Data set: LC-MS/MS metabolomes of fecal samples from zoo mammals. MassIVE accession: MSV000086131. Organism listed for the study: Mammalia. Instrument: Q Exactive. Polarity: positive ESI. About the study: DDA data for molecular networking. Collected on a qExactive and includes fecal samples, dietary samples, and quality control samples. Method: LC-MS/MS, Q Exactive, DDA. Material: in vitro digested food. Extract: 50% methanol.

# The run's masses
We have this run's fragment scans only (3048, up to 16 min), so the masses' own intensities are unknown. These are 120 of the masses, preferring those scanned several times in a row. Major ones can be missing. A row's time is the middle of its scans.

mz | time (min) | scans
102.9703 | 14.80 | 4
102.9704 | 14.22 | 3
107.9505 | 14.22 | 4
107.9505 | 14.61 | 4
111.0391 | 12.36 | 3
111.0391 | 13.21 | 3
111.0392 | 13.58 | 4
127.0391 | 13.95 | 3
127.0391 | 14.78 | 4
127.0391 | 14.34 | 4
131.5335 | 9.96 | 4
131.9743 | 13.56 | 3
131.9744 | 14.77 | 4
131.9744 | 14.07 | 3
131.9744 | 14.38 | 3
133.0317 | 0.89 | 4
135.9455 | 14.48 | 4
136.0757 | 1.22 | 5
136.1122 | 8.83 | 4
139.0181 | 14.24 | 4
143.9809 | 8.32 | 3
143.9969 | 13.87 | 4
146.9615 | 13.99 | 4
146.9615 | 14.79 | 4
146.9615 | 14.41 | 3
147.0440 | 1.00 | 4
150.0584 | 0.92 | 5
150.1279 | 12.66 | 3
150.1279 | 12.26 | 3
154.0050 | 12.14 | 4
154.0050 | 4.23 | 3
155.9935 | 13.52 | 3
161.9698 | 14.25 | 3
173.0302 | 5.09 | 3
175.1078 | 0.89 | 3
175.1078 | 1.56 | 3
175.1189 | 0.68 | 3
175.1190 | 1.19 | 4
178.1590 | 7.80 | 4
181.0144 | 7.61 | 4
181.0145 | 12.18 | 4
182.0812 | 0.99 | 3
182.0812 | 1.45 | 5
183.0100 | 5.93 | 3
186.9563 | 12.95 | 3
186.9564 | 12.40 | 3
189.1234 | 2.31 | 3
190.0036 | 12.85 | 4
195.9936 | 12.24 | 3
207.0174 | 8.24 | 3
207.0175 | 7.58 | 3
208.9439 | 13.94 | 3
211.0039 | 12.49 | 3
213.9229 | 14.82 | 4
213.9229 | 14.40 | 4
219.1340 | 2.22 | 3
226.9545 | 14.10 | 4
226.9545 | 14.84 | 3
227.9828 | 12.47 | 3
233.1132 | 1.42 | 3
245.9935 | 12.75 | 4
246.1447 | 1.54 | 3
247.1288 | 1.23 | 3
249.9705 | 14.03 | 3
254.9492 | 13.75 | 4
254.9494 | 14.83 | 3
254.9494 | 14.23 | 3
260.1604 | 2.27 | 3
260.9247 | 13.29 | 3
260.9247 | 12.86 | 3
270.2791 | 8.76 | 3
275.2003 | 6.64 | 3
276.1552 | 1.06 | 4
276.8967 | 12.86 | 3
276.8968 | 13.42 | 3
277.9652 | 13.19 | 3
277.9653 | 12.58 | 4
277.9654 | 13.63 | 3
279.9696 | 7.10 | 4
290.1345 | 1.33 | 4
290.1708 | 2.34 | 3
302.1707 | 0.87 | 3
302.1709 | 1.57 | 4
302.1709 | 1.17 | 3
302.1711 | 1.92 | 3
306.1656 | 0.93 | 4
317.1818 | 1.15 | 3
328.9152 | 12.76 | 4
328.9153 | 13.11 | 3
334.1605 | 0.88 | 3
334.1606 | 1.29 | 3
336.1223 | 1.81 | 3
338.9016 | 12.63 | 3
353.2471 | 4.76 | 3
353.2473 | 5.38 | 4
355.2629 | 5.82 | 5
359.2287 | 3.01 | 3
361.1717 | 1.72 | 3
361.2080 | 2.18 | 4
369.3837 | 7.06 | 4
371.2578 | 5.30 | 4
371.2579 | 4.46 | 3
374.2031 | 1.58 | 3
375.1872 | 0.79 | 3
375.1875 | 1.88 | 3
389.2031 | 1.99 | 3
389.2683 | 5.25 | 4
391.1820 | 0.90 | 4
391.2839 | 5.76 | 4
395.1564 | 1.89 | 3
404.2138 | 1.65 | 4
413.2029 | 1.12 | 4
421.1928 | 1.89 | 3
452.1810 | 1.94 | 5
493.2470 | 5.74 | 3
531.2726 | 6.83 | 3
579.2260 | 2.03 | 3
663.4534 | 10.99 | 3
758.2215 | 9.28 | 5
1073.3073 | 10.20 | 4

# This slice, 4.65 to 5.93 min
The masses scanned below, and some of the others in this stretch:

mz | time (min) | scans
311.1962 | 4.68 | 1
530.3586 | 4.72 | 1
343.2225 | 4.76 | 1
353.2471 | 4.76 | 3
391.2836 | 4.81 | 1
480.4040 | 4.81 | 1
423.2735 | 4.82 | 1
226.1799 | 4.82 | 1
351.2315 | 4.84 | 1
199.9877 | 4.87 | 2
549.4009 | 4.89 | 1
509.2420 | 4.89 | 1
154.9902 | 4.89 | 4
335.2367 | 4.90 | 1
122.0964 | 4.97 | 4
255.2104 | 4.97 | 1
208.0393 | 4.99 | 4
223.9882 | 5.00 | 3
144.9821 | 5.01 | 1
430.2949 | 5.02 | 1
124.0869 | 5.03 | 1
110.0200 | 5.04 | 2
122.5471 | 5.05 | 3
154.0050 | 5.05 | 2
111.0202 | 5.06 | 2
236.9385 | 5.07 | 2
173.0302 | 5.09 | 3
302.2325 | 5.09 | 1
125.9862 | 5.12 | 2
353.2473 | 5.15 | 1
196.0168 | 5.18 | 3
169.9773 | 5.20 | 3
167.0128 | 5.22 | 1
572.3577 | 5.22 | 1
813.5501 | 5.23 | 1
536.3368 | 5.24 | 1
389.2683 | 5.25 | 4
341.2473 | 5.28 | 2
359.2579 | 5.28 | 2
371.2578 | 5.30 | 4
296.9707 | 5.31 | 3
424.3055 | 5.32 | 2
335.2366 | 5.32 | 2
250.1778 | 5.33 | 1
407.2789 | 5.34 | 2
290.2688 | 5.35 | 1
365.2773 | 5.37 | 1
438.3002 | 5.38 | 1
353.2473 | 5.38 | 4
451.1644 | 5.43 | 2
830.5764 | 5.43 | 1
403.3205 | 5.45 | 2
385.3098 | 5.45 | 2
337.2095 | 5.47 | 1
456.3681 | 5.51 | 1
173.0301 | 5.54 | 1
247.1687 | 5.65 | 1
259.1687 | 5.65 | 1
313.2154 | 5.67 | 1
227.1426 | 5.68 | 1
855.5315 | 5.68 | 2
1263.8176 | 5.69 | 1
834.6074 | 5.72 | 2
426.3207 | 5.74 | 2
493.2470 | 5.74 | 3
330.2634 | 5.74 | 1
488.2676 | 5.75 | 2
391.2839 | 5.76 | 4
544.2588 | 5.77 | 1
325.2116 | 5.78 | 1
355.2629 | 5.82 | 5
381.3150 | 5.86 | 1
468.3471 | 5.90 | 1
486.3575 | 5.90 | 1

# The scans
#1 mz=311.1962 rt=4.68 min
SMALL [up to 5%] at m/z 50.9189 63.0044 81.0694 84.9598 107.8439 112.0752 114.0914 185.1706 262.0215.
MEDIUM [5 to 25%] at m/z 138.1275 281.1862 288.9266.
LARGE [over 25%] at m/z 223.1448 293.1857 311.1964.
Ion C16H27N2O4+, likely [M+H]+ of C16H26N2O4; structure open.
Fragment ions:
  81.0694 C6H9+
  112.0752 C6H10NO+
  114.0914 C6H12NO+
  138.1275 C9H16N+
  223.1448 C12H19N2O2+
  281.1862 C15H25N2O3+
  293.1857 C16H25N2O3+
  311.1964 C16H27N2O4+ (precursor)

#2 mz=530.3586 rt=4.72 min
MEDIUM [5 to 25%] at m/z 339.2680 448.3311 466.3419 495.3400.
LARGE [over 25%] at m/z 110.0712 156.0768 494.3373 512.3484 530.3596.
Level 2: His-DCA | C30H47N3O5 | [M+H]+ | CC(CCC(=O)NC(Cc1c[nH]cn1)C(=O)O)C1CCC2C3CCC4CC(O)CCC4(C)C3CC(O)C12C The spectrum does not separate it from His-CDCA (CC(CCC(=O)NC(Cc1c[nH]cn1)C(=O)O)C1CCC2C3C(O)CC4CC(O)CCC4(C)C3CCC12C).
Fragment ions:
  110.0712 C5H8N3+
  156.0768 C6H10N3O2+
  339.2680 C24H35O+
  448.3311 C29H42N3O+
  466.3419 C29H44N3O2+
  494.3373 C30H44N3O3+
  512.3484 C30H46N3O4+
  530.3596 C30H48N3O5+ (precursor)

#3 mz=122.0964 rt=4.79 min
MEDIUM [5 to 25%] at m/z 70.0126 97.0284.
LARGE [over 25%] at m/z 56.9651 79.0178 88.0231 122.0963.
Tentative composition C8H12N+. The call may need more than this one scan. Much of the strong signal is not assigned to this ion.

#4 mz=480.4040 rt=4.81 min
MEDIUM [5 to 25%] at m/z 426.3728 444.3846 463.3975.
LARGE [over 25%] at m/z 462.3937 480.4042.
Tentative composition C29H54NO4+.
Fragment ions:
  426.3728 C29H48NO+
  444.3846 C29H50NO2+
  462.3937 C29H52NO3+
  480.4042 C29H54NO4+ (precursor)

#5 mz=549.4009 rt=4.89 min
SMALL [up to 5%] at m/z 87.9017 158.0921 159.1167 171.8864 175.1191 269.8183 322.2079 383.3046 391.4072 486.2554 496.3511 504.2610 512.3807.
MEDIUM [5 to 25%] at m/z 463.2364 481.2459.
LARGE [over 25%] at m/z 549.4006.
Composition C30H53N4O5+; not identified further.

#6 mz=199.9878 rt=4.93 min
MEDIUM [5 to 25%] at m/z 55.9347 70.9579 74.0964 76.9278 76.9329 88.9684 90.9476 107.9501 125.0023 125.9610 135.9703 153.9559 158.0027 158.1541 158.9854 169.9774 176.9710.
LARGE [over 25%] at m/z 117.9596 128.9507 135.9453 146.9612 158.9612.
Reads as inorganic or metal-containing ion.

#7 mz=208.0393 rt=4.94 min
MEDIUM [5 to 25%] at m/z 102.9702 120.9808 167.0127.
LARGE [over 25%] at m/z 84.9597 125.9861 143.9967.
Likely calcium adduct ion: CaC7H10N3O2+.

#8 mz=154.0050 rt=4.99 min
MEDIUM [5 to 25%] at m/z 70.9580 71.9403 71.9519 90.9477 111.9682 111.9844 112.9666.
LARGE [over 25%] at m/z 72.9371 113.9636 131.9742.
Reads as inorganic or metal-containing ion.

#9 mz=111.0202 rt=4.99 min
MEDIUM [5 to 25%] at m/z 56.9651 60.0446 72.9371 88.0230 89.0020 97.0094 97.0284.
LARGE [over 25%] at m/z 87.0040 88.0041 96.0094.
No confident formula. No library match.

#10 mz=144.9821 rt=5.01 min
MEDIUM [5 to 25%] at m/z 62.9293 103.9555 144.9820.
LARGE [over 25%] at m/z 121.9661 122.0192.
Reads as inorganic or metal-containing ion.

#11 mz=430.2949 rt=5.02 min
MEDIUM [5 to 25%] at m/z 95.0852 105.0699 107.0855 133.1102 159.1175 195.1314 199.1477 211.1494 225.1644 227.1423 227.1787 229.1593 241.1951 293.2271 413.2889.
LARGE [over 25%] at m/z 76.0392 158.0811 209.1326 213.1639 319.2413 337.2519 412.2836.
Composition C26H40NO4+; not identified further. Likely class: Steroids and steroid derivatives.
Fragment ions:
  76.0392 C2H6NO2+
  95.0852 C7H11+
  105.0699 C8H9+
  107.0855 C8H11+
  158.0811 C7H12NO3+
  159.1175 C12H15+
  199.1477 C15H19+
  209.1326 C16H17+
  213.1639 C16H21+
  225.1644 C17H21+
  227.1423 C16H19O+
  227.1787 C17H23+
  229.1593 C16H21O+
  241.1951 C18H25+
  293.2271 C22H29+
  319.2413 C24H31+
  337.2519 C24H33O+
  412.2836 C26H38NO3+

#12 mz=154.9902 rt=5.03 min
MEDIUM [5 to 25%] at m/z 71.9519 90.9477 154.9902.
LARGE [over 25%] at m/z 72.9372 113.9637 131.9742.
Reads as inorganic or metal-containing ion.

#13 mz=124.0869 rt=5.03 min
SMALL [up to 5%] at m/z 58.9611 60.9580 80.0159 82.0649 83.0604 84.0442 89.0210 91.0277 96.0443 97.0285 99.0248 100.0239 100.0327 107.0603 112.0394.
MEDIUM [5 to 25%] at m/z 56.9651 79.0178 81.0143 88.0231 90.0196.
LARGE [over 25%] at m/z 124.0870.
Mass differences fit NH3 to 107.0603. No confident formula. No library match.

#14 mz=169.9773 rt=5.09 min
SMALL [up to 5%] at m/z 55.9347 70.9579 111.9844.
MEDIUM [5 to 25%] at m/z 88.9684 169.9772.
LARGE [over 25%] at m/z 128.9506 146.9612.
Reads as inorganic or metal-containing ion.

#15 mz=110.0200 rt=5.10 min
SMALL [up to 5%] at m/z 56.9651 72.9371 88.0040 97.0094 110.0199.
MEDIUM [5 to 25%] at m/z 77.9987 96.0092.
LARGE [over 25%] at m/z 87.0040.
Reads as inorganic or metal-containing ion. This scan alone may not settle the call.

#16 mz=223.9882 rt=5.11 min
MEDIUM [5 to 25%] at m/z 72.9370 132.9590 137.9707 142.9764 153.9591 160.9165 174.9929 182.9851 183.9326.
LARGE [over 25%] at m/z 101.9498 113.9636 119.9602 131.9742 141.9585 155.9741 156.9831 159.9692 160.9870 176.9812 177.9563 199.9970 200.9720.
Reads as inorganic or metal-containing ion.

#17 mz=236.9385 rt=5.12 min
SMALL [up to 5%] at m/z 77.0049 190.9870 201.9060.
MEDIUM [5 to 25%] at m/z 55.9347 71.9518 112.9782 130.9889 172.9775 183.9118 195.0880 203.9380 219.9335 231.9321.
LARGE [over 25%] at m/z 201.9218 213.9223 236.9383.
Reads as inorganic or metal-containing ion.

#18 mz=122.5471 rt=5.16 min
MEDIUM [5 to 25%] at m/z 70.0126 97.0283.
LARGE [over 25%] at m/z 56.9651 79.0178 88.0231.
No confident formula. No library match.

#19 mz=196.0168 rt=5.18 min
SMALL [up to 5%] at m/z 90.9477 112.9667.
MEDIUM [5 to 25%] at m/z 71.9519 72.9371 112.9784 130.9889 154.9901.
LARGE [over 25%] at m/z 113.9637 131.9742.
Reads as inorganic or metal-containing ion.

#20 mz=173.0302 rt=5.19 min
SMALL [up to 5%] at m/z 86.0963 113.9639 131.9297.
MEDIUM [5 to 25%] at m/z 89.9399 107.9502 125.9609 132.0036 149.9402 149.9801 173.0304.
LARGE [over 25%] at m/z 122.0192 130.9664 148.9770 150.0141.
Reads as inorganic or metal-containing ion.

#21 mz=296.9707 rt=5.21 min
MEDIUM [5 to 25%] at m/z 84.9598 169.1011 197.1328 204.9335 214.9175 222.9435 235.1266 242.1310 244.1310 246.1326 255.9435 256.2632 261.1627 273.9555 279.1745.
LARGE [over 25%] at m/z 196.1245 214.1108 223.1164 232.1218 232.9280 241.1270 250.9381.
Reads as inorganic or metal-containing ion. This scan alone may not settle the call.

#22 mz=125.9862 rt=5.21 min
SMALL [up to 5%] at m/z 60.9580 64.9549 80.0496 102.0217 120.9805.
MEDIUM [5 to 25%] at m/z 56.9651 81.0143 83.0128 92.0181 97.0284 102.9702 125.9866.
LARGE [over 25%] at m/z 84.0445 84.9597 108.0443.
Likely calcium adduct ion: CaC3H4NO2+.

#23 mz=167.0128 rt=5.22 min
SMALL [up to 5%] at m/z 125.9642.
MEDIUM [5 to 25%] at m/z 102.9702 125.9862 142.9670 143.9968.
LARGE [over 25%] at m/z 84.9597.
Reads as inorganic or metal-containing ion.

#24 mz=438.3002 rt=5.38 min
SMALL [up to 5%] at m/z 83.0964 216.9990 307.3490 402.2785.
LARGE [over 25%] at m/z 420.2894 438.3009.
Ion C28H40NO3+, likely [M+H]+ of C28H39NO3; structure open.
Fragment ions:
  402.2785 C28H36NO+
  420.2894 C28H38NO2+
  438.3009 C28H40NO3+ (precursor)

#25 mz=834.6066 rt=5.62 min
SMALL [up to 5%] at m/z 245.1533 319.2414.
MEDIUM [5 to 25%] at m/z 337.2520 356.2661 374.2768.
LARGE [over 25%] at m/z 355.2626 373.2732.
Tentative composition C48H84NO10+.
Fragment ions:
  337.2520 C24H33O+
  355.2626 C24H35O2+
  373.2732 C24H37O3+

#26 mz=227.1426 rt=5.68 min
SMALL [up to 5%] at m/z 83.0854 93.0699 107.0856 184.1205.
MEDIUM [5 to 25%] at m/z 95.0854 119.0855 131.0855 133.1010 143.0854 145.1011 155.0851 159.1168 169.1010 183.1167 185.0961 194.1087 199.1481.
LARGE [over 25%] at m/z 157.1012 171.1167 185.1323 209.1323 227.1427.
Composition C16H19O+; not identified further.
Fragment ions:
  83.0854 C6H11+
  93.0699 C7H9+
  95.0854 C7H11+
  107.0856 C8H11+
  119.0855 C9H11+
  131.0855 C10H11+
  133.1010 C10H13+
  143.0854 C11H11+
  145.1011 C11H13+
  155.0851 C12H11+
  157.1012 C12H13+
  159.1168 C12H15+
  169.1010 C13H13+
  171.1167 C13H15+
  183.1167 C14H15+
  185.0961 C13H13O+
  185.1323 C14H17+
  194.1087 C15H14+•
  199.1481 C15H19+
  209.1323 C16H17+
  227.1427 C16H19O+ (precursor)

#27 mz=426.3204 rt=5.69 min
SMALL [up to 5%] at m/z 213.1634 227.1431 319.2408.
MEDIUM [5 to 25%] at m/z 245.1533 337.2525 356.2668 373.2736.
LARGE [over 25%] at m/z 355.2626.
Putatively cholic acid (C24H40O5, [M+NH4]+): CC(CCC(=O)O)C1CCC2C3C(O)CC4CC(O)CCC4(C)C3CC(O)C12C Regioisomers cannot be ruled out by MS2. Class: Lipids and lipid-like molecules / Steroids and steroid derivatives.
Fragment ions:
  213.1634 C16H21+
  337.2525 C24H33O+
  355.2626 C24H35O2+
  373.2736 C24H37O3+

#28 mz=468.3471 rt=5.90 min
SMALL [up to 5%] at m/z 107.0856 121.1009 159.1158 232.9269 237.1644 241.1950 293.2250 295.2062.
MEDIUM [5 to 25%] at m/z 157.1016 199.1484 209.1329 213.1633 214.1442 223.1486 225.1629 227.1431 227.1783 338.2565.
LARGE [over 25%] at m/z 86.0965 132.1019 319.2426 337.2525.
Composition C30H46NO3+; not identified further. Likely class: Steroids and steroid derivatives.
Fragment ions:
  86.0965 C5H12N+
  107.0856 C8H11+
  121.1009 C9H13+
  132.1019 C6H14NO2+
  157.1016 C12H13+
  159.1158 C12H15+
  199.1484 C15H19+
  209.1329 C16H17+
  213.1633 C16H21+
  214.1442 C11H20NO3+
  223.1486 C17H19+
  225.1629 C17H21+
  227.1431 C16H19O+
  237.1644 C18H21+
  241.1950 C18H25+
  295.2062 C21H27O+
  319.2426 C24H31+
  337.2525 C24H33O+

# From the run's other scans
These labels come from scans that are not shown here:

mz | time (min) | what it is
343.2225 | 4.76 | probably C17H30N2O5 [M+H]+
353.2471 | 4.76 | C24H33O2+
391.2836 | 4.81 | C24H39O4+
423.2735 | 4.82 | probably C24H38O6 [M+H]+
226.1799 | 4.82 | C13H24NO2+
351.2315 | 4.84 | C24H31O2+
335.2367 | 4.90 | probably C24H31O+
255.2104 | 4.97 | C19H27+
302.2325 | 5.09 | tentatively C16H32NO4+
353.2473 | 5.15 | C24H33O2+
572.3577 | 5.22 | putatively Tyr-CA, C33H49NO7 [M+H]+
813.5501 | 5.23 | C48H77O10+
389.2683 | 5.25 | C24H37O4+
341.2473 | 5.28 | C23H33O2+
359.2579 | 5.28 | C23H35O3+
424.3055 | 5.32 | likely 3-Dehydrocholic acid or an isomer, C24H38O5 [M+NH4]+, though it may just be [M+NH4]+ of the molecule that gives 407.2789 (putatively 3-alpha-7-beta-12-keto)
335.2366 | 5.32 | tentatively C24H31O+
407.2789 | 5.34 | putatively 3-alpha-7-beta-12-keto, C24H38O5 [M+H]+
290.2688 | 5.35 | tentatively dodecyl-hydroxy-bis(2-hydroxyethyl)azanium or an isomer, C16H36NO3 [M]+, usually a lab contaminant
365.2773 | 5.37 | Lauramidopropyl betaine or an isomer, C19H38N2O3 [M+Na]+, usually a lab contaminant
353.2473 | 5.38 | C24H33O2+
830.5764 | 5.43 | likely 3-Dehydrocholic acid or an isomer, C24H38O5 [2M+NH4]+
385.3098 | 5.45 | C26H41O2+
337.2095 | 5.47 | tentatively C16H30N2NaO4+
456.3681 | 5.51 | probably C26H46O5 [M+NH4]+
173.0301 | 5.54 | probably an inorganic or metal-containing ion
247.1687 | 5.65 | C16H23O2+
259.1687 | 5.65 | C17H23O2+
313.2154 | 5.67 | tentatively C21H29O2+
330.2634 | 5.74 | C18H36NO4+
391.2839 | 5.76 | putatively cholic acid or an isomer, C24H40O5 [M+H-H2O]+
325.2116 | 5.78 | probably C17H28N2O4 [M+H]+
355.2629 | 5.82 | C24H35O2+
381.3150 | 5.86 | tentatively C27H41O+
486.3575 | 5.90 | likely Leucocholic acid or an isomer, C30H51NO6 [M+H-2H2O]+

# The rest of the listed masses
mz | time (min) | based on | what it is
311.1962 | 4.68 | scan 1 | probably C16H26N2O4 [M+H]+
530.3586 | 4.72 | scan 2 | putatively His-DCA or an isomer, C30H47N3O5 [M+H]+
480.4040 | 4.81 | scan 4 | tentatively C29H54NO4+
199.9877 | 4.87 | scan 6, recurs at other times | probably an inorganic or metal-containing ion (perhaps background, or a peak's tail)
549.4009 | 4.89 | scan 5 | probably C30H53N4O5+
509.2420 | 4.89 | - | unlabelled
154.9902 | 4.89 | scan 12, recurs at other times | probably an inorganic or metal-containing ion (perhaps background, or a peak's tail)
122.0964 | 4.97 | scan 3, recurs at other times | tentatively C8H12N+ (the spectrum may be mixed) (perhaps background, or a peak's tail)
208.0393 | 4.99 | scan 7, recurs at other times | probably a calcium adduct ion (perhaps background, or a peak's tail)
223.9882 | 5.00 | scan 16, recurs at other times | probably an inorganic or metal-containing ion (perhaps background, or a peak's tail)
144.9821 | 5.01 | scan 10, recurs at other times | probably an inorganic or metal-containing ion (perhaps background, or a peak's tail)
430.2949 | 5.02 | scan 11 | C26H40NO4+
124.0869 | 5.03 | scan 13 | unlabelled
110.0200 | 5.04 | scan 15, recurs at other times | probably an inorganic or metal-containing ion (perhaps background, or a peak's tail)
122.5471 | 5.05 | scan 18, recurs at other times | unlabelled (perhaps background, or a peak's tail)
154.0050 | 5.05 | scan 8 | probably an inorganic or metal-containing ion
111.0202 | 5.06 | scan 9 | unlabelled
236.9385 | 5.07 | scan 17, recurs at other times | probably an inorganic or metal-containing ion (perhaps background, or a peak's tail)
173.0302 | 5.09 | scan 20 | probably an inorganic or metal-containing ion
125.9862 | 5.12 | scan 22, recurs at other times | probably a calcium adduct ion (perhaps background, or a peak's tail)
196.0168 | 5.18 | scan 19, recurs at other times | probably an inorganic or metal-containing ion (perhaps background, or a peak's tail)
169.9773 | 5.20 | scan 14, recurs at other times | probably an inorganic or metal-containing ion (perhaps background, or a peak's tail)
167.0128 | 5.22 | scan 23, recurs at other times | probably an inorganic or metal-containing ion (perhaps background, or a peak's tail)
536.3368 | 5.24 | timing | probably [M+H-2H2O]+ of the molecule that gives 572.3577 (putatively Tyr-CA)
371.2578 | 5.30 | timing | probably [M+H-2H2O]+ of the molecule that gives 407.2789 (putatively 3-alpha-7-beta-12-keto)
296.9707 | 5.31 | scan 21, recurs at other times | probably an inorganic or metal-containing ion (perhaps background, or a peak's tail)
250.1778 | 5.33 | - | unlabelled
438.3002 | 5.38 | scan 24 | probably C28H39NO3 [M+H]+
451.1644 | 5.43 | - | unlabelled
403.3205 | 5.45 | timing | probably [M+H-2H2O]+ of the molecule that gives 456.3681 (C26H46O5)
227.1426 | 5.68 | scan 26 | C16H19O+
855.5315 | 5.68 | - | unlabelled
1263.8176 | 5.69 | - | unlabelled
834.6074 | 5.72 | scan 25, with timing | probably [2M+NH4]+ of the molecule that gives 426.3207 (putatively cholic acid)
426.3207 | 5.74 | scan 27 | putatively cholic acid, C24H40O5 [M+NH4]+
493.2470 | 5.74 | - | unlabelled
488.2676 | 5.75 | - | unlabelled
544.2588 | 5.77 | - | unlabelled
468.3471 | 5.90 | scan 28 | C30H46NO3+

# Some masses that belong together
- At 5.22 min, 2 masses probably come from one molecule, putatively Tyr-CA (C33H49NO7): 572.3577 [M+H]+ and 536.3368 [M+H-2H2O]+.
- At 5.34 min, 2 masses probably come from one molecule, putatively 3-alpha-7-beta-12-keto (C24H38O5): 407.2789 [M+H]+ and 371.2578 [M+H-2H2O]+.
- At 5.51 min, 2 masses probably come from one molecule, C26H46O5: 456.3681 [M+NH4]+ and 403.3205 [M+H-2H2O]+.
- At 5.74 min, 2 masses probably come from one molecule, putatively cholic acid (C24H40O5): 426.3207 [M+NH4]+ and 834.6074 [2M+NH4]+.